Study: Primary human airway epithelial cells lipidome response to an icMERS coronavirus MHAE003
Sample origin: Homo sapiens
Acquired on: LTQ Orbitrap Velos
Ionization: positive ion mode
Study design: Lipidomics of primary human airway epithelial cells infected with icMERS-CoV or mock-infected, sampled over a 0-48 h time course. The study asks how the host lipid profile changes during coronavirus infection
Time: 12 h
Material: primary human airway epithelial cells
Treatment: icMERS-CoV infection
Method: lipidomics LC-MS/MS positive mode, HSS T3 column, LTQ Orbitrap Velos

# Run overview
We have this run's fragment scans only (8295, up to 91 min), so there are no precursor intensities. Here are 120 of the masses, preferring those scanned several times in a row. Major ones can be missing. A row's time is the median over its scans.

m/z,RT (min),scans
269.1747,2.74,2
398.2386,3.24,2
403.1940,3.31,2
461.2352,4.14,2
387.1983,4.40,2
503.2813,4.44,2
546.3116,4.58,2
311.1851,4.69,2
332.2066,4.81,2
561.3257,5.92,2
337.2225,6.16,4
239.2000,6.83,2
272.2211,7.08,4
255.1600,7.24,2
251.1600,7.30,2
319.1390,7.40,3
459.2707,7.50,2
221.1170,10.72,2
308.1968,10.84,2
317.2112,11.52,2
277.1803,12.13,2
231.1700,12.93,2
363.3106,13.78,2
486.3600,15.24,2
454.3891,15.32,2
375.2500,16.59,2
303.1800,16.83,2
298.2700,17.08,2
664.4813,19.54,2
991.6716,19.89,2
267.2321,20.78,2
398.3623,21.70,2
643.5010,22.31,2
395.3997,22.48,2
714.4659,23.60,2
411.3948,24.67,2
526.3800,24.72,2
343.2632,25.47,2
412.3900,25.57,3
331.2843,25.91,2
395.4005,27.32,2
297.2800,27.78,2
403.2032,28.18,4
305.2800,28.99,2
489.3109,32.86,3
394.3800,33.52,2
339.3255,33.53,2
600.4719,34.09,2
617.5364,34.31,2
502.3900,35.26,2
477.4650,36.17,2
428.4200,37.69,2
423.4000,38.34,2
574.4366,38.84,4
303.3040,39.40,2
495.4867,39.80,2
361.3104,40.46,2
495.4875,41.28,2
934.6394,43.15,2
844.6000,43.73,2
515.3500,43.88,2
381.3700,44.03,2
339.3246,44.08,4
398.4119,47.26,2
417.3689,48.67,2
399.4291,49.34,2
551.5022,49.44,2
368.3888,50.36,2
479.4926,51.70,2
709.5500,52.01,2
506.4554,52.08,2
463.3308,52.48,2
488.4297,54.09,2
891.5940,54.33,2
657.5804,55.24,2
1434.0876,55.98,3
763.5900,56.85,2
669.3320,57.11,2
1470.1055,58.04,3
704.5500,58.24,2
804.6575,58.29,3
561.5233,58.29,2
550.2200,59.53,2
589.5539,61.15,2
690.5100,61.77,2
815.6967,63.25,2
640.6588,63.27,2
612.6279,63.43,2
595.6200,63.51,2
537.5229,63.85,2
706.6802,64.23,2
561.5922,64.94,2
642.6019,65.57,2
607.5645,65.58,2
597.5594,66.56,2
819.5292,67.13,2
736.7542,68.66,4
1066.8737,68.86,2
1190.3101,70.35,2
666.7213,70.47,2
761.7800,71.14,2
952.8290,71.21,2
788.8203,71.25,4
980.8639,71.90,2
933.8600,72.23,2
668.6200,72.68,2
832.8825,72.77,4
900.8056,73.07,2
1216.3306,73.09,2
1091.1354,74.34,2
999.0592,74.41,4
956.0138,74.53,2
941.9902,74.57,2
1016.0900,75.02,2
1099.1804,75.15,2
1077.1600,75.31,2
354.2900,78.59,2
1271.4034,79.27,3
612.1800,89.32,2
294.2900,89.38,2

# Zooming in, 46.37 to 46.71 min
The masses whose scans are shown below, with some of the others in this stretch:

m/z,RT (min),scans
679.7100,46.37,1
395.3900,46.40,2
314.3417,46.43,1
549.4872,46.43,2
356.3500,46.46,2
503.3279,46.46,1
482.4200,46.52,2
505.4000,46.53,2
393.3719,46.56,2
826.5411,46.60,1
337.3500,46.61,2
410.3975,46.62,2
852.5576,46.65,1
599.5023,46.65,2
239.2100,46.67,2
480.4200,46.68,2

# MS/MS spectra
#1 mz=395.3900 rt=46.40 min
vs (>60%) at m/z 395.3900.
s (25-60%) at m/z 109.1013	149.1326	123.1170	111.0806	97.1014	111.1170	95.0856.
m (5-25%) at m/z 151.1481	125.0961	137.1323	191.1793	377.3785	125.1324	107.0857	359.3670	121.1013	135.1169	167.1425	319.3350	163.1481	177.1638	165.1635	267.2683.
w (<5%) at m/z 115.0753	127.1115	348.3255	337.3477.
C26H51O2+; most likely C26H50O2 as [M+H]+. No structure assigned. (p = 0.77)

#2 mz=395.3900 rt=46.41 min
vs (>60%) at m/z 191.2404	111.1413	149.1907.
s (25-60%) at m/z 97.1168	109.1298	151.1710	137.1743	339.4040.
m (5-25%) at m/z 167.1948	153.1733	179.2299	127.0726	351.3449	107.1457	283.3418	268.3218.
Composition C26H51O2+; not identified further. This scan alone may not settle the call. Much of the strong signal is not assigned to this ion.

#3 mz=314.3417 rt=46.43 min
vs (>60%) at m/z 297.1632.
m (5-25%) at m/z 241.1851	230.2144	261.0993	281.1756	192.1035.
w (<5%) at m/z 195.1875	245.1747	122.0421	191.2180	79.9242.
Best ion formula, uncertain: C20H44NO+. This scan alone may not settle the call. Much of the strong signal is not assigned to this ion.

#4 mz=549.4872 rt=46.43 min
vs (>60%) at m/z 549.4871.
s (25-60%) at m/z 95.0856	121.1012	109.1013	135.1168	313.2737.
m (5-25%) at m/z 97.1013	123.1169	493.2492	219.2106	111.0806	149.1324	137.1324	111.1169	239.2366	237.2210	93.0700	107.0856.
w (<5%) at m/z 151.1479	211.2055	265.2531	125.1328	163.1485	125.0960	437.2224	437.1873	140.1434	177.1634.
C35H65O4+; most likely C35H66O5 as [M+H-H2O]+. No structure assigned. (p = 0.90)

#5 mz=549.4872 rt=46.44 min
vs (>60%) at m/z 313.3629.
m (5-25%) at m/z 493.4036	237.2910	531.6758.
Composition C35H65O4+; not identified further. This scan alone may not settle the call. Much of the strong signal is not assigned to this ion.

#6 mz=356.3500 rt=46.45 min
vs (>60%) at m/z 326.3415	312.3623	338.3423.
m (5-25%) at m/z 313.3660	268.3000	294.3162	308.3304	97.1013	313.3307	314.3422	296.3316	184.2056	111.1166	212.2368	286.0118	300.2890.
C22H46NO2+; most likely C22H45NO2 as [M+H]+. No structure assigned. (p = 0.94).
Ranked candidates for C22H45NO2 [M+H]+: n-oleyldiethanolamine, CCCCCCCCC=CCCCCCCCCN(CCO)CCO (0.12); not listed (0.88)

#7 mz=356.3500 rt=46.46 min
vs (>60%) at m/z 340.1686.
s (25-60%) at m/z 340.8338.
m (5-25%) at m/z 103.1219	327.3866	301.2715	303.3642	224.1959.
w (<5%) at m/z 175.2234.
Best ion formula, uncertain: C22H46NO2+. This scan alone may not settle the call. Much of the strong signal is not assigned to this ion.

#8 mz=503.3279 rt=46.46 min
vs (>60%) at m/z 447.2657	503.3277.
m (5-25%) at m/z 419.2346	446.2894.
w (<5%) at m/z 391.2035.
Precursor loses C4H8 to 447.2657. Tentative formulas, best first: C32H43N2O3+, score 0.12; C29H47N2O3S+, score 0.09. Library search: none.

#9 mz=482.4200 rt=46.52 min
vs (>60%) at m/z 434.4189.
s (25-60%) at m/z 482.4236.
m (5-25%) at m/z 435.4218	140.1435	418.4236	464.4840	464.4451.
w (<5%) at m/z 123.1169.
Precursor loses CH4S to 434.4189. Fragments with one fitting formula: 140.1435 C9H18N+. Formula: undetermined. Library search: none.

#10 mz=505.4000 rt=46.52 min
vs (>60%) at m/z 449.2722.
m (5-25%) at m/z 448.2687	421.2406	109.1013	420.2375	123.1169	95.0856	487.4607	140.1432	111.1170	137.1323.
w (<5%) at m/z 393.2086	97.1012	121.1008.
Fragments with one fitting formula: 140.1432 C9H18N+, 123.1169 C9H15+, 111.1170 C8H15+, 109.1013 C8H13+, 95.0856 C7H11+. Formula: undetermined. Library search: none.

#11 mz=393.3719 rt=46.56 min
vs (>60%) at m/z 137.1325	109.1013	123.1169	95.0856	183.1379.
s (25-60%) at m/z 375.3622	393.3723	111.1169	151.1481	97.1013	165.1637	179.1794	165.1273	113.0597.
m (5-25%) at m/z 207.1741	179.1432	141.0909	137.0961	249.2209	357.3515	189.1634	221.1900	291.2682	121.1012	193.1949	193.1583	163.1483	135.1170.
Best ion formula, uncertain: C26H49O2+. (p = 0.82)

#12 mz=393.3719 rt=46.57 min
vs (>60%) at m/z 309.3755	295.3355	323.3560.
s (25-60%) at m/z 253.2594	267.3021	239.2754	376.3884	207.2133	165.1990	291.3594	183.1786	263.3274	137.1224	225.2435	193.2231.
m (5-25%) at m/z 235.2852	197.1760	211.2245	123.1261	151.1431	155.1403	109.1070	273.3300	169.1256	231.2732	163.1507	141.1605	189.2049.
Best ion formula, uncertain: C26H49O2+. This scan alone may not settle the call. Much of the strong signal is not assigned to this ion.

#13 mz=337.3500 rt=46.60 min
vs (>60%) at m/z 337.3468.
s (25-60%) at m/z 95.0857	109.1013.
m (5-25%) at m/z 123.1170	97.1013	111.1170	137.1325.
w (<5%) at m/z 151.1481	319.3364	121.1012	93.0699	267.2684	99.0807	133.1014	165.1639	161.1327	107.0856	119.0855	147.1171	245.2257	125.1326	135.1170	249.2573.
Fragments with one fitting formula: 123.1170 C9H15+, 111.1170 C8H15+, 109.1013 C8H13+, 97.1013 C7H13+, 95.0857 C7H11+. Formula: undetermined. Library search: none.

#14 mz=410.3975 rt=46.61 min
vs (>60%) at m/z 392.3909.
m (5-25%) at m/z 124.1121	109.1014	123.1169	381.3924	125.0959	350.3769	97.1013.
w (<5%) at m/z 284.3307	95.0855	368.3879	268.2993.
C26H52NO2+; most likely C26H51NO2 as [M+H]+. No structure assigned. (p = 0.75)

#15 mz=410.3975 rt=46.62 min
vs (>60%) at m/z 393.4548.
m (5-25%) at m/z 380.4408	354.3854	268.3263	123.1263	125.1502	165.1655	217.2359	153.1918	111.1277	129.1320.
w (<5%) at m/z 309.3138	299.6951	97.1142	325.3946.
Best ion formula, uncertain: C26H52NO2+. This scan alone may not settle the call. Much of the strong signal is not assigned to this ion.

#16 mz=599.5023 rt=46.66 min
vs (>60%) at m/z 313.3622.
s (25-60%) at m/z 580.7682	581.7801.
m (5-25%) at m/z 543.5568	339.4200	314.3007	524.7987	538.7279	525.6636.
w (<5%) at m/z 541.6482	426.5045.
Reads as inorganic or metal-containing ion. (p = 0.65)

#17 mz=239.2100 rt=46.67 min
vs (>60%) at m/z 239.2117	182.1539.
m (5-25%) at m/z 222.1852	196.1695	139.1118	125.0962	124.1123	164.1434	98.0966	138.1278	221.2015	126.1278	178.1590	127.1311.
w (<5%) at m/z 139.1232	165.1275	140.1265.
Precursor loses NH3 to 222.1852. C14H27N2O+; most likely C14H26N2O as [M+H]+. No structure assigned. (p = 0.71)

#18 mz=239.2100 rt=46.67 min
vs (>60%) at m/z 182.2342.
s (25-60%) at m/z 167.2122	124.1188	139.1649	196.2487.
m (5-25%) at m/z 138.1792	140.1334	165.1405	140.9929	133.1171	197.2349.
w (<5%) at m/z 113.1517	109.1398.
Composition C14H27N2O+; not identified further. This scan alone may not settle the call. Much of the strong signal is not assigned to this ion.

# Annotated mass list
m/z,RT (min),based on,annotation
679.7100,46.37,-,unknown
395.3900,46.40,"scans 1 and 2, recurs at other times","probably C26H50O2 [M+H]+ (perhaps background, or a peak's tail)"
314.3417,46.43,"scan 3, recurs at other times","tentatively C20H44NO+ (the spectrum may be mixed) (perhaps background, or a peak's tail)"
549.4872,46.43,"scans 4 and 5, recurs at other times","probably C35H66O5 [M+H-H2O]+ (perhaps background, or a peak's tail)"
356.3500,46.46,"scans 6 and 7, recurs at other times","probably C22H45NO2 [M+H]+ (perhaps background, or a peak's tail)"
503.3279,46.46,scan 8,unknown
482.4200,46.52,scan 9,unknown
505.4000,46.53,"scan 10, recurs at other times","unknown (perhaps background, or a peak's tail)"
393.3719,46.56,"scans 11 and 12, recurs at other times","tentatively C26H49O2+ (perhaps background, or a peak's tail)"
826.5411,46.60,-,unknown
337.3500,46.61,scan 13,unknown
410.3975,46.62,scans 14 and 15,probably C26H51NO2 [M+H]+
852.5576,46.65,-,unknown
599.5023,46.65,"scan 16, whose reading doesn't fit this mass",unknown
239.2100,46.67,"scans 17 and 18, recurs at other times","probably C14H26N2O [M+H]+ (perhaps background, or a peak's tail)"
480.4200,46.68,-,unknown